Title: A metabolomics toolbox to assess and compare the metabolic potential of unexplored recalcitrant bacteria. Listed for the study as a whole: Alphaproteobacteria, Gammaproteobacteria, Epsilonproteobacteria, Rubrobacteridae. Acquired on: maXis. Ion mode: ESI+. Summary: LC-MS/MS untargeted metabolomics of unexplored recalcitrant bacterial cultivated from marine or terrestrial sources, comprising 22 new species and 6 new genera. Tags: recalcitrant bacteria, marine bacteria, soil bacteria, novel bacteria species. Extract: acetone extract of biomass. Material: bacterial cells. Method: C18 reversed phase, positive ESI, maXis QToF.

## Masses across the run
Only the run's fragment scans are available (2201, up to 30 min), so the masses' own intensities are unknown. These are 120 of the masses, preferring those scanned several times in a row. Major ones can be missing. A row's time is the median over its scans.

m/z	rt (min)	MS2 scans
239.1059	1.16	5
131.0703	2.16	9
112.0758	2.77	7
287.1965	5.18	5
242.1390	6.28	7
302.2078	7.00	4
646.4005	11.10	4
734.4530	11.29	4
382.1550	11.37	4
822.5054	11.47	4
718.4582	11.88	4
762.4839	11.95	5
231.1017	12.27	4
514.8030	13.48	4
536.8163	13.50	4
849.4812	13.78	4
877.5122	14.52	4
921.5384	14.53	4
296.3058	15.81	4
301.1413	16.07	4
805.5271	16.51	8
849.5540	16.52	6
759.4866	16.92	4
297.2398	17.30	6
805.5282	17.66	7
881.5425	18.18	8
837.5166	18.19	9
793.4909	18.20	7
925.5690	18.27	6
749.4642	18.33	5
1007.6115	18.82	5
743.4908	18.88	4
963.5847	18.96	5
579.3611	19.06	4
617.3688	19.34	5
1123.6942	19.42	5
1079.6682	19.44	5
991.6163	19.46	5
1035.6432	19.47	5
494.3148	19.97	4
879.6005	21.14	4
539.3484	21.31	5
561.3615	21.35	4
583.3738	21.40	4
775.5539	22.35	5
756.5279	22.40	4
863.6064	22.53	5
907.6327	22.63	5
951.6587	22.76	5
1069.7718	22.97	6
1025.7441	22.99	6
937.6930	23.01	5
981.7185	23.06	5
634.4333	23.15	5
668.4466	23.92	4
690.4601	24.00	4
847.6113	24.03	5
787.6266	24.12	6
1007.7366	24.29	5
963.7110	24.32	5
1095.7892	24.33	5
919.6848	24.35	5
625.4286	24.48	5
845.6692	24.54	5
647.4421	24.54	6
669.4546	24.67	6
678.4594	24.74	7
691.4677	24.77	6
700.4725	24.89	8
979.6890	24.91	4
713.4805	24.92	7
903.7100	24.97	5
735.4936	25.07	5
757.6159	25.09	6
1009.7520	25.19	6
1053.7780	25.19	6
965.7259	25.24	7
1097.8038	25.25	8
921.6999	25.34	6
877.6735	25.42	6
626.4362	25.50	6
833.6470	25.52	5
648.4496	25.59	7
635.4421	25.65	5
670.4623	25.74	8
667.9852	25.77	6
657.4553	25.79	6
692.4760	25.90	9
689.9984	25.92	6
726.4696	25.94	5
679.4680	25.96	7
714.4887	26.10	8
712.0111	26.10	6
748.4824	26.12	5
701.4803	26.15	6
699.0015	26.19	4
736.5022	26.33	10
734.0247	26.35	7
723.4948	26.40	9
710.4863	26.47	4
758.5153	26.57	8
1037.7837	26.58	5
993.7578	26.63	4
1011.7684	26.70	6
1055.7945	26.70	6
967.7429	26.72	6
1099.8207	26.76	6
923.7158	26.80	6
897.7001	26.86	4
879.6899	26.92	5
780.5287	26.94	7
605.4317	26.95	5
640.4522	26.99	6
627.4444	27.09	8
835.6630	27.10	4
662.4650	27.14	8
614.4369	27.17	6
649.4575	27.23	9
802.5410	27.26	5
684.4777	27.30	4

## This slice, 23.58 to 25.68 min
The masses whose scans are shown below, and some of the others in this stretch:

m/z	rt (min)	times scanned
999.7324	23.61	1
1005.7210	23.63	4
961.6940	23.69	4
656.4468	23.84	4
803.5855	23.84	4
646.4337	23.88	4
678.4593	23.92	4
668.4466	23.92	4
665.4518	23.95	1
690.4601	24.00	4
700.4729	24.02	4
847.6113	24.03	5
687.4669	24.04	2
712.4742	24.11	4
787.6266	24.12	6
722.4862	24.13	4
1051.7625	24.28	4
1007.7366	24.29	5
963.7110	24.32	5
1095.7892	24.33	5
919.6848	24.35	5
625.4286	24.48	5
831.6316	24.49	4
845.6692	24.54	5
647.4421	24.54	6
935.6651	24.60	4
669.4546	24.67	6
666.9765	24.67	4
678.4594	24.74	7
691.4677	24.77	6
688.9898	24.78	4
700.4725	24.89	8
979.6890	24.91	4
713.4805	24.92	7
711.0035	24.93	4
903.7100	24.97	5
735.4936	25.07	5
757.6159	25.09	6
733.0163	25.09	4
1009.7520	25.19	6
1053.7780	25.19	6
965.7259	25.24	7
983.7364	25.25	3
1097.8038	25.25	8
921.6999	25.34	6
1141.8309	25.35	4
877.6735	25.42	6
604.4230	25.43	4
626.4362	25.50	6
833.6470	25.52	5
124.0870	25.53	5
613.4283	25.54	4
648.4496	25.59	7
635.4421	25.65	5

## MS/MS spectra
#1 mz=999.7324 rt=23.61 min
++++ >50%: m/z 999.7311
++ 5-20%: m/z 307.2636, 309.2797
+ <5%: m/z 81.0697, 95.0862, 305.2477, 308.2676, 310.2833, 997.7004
Small ions: 95.0862 C7H11+, 81.0697 C6H9+.

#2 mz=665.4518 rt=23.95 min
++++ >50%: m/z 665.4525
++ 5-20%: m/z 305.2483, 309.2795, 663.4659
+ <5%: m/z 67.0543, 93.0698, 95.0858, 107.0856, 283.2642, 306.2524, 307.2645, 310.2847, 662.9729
Small ions: 107.0856 C8H11+, 95.0858 C7H11+, 93.0698 C7H9+, 67.0543 C5H7+.

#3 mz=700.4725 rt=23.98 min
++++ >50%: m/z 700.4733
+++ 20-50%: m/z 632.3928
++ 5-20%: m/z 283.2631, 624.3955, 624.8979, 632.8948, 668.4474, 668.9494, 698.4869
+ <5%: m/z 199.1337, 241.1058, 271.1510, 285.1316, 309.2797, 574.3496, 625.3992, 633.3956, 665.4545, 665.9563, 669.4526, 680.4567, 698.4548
Mass differences fit CH4O to 668.4474.

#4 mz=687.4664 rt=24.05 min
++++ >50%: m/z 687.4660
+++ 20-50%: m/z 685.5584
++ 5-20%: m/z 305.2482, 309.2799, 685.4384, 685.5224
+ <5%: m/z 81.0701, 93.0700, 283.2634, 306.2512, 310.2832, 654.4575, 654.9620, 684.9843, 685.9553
Small ions: 93.0700 C7H9+, 81.0701 C6H9+.

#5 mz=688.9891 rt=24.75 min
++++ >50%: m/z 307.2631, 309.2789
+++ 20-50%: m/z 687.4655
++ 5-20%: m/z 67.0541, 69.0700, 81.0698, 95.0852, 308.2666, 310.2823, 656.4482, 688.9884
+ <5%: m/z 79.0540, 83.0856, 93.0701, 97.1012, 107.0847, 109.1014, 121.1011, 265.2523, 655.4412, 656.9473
Small ions: 95.0852 C7H11+, 81.0698 C6H9+, 69.0700 C5H9+, 67.0541 C5H7+.

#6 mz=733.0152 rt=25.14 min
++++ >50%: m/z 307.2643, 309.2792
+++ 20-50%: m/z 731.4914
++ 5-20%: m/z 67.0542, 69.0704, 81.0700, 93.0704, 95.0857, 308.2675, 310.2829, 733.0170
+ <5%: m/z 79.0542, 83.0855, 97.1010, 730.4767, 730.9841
Small ions: 95.0857 C7H11+, 93.0704 C7H9+, 81.0700 C6H9+, 69.0704 C5H9+, 67.0542 C5H7+.

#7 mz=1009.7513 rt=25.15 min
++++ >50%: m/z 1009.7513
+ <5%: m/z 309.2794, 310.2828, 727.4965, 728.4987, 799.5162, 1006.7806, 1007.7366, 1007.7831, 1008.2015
Ion formula probably C56H106NaO13+. This scan alone may not settle the call.

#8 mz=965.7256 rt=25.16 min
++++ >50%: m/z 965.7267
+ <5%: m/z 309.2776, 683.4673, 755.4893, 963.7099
Ion formula probably C54H102NaO12+. This scan alone may not settle the call.

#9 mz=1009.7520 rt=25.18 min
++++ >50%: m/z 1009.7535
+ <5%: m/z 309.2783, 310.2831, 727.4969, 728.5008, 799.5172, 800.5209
C56H106NaO13+; most likely C56H106O13 as [M+Na]+. No structure assigned. (p = 0.75).
Chance of each structure for C56H106O13 [M+Na]+: 0.20 CCCCCCCCC=CCCCCCCCC(=O)OCCOCCOCCOCCOCCOCCOCCOCCOCCOCCOC(=O)CCCCCCCC=CCCCCCCCC (in silico); 0.80 other
Assigned peaks: 309.2783 = C20H37O2+; 799.5172 = C41H76NaO13+; 1009.7535 = C56H106NaO13+ precursor

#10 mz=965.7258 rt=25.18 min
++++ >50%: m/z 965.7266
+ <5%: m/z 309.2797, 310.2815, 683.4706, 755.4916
[M+Na]+ of C54H102O12; probably CCCCCCCCC=CCCCCCCCC(=O)OCCOCCOCCOCCOCCOCCOCCOCCOCCOC(=O)CCCCCCCC=CCCCCCCCC or a near isomer. (p = 0.72).
Assigned peaks: 309.2797 = C20H37O2+; 755.4916 = C39H72NaO12+; 965.7266 = C54H102NaO12+ precursor

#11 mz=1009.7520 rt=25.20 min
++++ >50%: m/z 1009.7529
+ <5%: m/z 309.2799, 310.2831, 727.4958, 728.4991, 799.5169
C56H106NaO13+; most likely C56H106O13 as [M+Na]+. No structure assigned. (p = 0.75).
Chance of each structure for C56H106O13 [M+Na]+: 0.20 CCCCCCCCC=CCCCCCCCC(=O)OCCOCCOCCOCCOCCOCCOCCOCCOCCOCCOC(=O)CCCCCCCC=CCCCCCCCC (in silico); 0.80 other
Assigned peaks: 309.2799 = C20H37O2+; 727.4958 = C38H72NaO11+; 799.5169 = C41H76NaO13+; 1009.7529 = C56H106NaO13+ precursor

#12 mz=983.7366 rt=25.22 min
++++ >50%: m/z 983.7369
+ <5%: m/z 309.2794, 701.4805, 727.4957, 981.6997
Ion formula probably C54H104NaO13+. This ion alone may not settle the call.

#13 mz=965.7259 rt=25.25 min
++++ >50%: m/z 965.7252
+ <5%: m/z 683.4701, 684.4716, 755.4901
[M+Na]+ of C54H102O12; a weak lead is CCCCCCCCC=CCCCCCCCC(=O)OCCOCCOCCOCCOCCOCCOCCOCCOCCOC(=O)CCCCCCCC=CCCCCCCCC or something close to it. This scan alone may not settle the call. (p = 0.67).
Assigned peaks: 683.4701 = C36H68NaO10+; 755.4901 = C39H72NaO12+; 965.7252 = C54H102NaO12+ precursor

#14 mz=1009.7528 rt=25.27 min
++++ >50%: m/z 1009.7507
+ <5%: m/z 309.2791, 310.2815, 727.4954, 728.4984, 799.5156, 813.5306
C56H106NaO13+; most likely C56H106O13 as [M+Na]+. No structure assigned. (p = 0.75).
Chance of each structure for C56H106O13 [M+Na]+: 0.20 CCCCCCCCC=CCCCCCCCC(=O)OCCOCCOCCOCCOCCOCCOCCOCCOCCOCCOC(=O)CCCCCCCC=CCCCCCCCC (in silico); 0.80 other
Assigned peaks: 309.2791 = C20H37O2+; 727.4954 = C38H72NaO11+; 799.5156 = C41H76NaO13+; 813.5306 = C42H78NaO13+; 1009.7507 = C56H106NaO13+ precursor

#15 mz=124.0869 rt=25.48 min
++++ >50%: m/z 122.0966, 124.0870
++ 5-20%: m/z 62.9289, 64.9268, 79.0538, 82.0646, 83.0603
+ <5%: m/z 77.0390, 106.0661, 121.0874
Ion formula probably C6H10N3+.

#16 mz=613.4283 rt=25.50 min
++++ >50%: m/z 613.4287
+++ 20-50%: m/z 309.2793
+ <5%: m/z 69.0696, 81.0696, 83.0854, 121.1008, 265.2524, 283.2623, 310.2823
C32H62NaO9+; most likely C32H62O9 as [M+Na]+. No structure assigned. (p = 0.77).
Chance of each structure for C32H62O9 [M+Na]+: 0.20 CCCCCCCCC=CCCCCCCCC(=O)OCCOCCOCCOCCOCCOCCOCCO (in silico); 0.80 other
Assigned peaks: 69.0696 = C5H9+; 81.0696 = C6H9+; 83.0854 = C6H11+; 121.1008 = C9H13+; 265.2524 = C18H33O+; 283.2623 = C18H35O2+; 309.2793 = C20H37O2+; 613.4287 = C32H62NaO9+ precursor

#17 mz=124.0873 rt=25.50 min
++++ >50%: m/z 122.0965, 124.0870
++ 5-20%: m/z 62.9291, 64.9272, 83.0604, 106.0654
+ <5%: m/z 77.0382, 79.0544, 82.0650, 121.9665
Ion formula probably C6H10N3+.

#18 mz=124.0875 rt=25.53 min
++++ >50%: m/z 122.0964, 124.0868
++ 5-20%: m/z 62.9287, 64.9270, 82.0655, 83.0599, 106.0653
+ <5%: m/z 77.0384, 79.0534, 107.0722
Ion formula probably C6H10N3+.

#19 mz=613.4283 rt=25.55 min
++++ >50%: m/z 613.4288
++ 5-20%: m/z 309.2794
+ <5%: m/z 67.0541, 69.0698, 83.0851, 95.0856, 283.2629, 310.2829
C32H62NaO9+; most likely C32H62O9 as [M+Na]+. No structure assigned. (p = 0.78).
Chance of each structure for C32H62O9 [M+Na]+: 0.20 CCCCCCCCC=CCCCCCCCC(=O)OCCOCCOCCOCCOCCOCCOCCO (in silico); 0.80 other
Assigned peaks: 67.0541 = C5H7+; 69.0698 = C5H9+; 83.0851 = C6H11+; 95.0856 = C7H11+; 283.2629 = C18H35O2+; 309.2794 = C20H37O2+; 613.4288 = C32H62NaO9+ precursor

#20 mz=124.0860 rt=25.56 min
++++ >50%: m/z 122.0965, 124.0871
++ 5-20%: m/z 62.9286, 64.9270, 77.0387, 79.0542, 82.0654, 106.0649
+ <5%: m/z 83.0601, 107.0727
Small ions: 83.0601 C4H7N2+, 82.0654 C5H8N+, 79.0542 C6H7+, 77.0387 C6H5+.

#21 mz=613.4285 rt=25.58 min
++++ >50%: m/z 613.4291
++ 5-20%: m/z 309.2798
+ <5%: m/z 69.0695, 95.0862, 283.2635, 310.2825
C32H62NaO9+; most likely C32H62O9 as [M+Na]+. No structure assigned. (p = 0.78).
Chance of each structure for C32H62O9 [M+Na]+: 0.20 CCCCCCCCC=CCCCCCCCC(=O)OCCOCCOCCOCCOCCOCCOCCO (in silico); 0.80 other
Assigned peaks: 69.0695 = C5H9+; 95.0862 = C7H11+; 283.2635 = C18H35O2+; 309.2798 = C20H37O2+; 613.4291 = C32H62NaO9+ precursor

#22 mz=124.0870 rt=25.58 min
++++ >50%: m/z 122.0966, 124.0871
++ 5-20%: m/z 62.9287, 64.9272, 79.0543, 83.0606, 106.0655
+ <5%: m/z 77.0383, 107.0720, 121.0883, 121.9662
Ion formula probably C6H10N3+.

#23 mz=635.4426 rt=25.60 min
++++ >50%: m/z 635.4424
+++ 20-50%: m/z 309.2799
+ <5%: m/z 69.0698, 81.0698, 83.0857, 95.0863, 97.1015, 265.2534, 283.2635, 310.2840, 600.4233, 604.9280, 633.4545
Small ions: 83.0857 C6H11+, 81.0698 C6H9+, 69.0698 C5H9+.

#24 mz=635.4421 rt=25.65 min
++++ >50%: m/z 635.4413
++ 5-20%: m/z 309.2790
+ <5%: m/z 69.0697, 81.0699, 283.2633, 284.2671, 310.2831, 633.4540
Small ions: 81.0699 C6H9+, 69.0697 C5H9+.

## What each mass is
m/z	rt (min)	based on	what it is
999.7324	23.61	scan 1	no label
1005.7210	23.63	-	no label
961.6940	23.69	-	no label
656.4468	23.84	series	probably an ethoxylated polymer, in a series with steps of C2H4O
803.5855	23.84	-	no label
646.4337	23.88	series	probably an ethoxylated polymer, in a series with steps of C2H4O
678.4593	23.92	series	probably an ethoxylated polymer, in a series with steps of C2H4O
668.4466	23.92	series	probably an ethoxylated polymer, in a series with steps of C2H4O
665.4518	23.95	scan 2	no label
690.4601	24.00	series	probably an ethoxylated polymer, in a series with steps of C2H4O
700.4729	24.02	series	probably an ethoxylated polymer, in a series with steps of C2H4O
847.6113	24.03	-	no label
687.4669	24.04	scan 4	no label
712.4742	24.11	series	probably an ethoxylated polymer, in a series with steps of C2H4O
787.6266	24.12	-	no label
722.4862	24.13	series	probably an ethoxylated polymer, in a series with steps of C2H4O
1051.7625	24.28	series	probably an ethoxylated polymer, in a series with steps of C2H4O
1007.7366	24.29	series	probably an ethoxylated polymer, in a series with steps of C2H4O
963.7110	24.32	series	probably an ethoxylated polymer, in a series with steps of C2H4O
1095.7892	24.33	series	probably an ethoxylated polymer, in a series with steps of C2H4O
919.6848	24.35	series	probably an ethoxylated polymer, in a series with steps of C2H4O
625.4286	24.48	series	probably an ethoxylated polymer, in a series with steps of C2H4O
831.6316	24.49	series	probably an ethoxylated polymer, in a series with steps of C2H4O
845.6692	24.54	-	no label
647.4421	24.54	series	probably an ethoxylated polymer, in a series with steps of C2H4O
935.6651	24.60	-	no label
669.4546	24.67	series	probably an ethoxylated polymer, in a series with steps of C2H4O
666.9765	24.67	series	probably an ethoxylated polymer, in a series with steps of C2H4O
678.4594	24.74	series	probably an ethoxylated polymer, in a series with steps of C2H4O
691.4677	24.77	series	probably an ethoxylated polymer, in a series with steps of C2H4O
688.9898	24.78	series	probably an ethoxylated polymer, in a series with steps of C2H4O
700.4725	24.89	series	probably an ethoxylated polymer, in a series with steps of C2H4O
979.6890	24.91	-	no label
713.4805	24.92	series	probably an ethoxylated polymer, in a series with steps of C2H4O
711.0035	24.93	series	probably an ethoxylated polymer, in a series with steps of C2H4O
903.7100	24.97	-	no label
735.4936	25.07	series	probably an ethoxylated polymer, in a series with steps of C2H4O
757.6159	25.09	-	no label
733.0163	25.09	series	probably an ethoxylated polymer, in a series with steps of C2H4O
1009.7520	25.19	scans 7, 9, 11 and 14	probably C56H106O13 [M+Na]+, in a PEG-type series, so probably a contaminant
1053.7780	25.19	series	probably an ethoxylated polymer, in a series with steps of C2H4O
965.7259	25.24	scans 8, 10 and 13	likely CCCCCCCCC=CCCCCCCCC(=O)OCCOCCOCCOCCOCCOCCOCCOCCOCCOC(=O)CCCCCCCC=CCCCCCCCC or an isomer, C54H102O12 [M+Na]+, usually a lab contaminant
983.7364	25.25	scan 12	tentatively C54H104NaO13+
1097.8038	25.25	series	probably an ethoxylated polymer, in a series with steps of C2H4O
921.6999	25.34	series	probably an ethoxylated polymer, in a series with steps of C2H4O
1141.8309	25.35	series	probably an ethoxylated polymer, in a series with steps of C2H4O
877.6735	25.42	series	probably an ethoxylated polymer, in a series with steps of C2H4O
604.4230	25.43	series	probably an ethoxylated polymer, in a series with steps of C2H4O
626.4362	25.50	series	probably an ethoxylated polymer, in a series with steps of C2H4O
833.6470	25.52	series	probably an ethoxylated polymer, in a series with steps of C2H4O
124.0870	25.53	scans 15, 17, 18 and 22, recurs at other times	tentatively C6H10N3+ (perhaps background, or a peak's tail)
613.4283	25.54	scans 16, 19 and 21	probably C32H62O9 [M+Na]+, in a PEG-type series, so probably a contaminant
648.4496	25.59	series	probably an ethoxylated polymer, in a series with steps of C2H4O
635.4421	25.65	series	probably an ethoxylated polymer, in a series with steps of C2H4O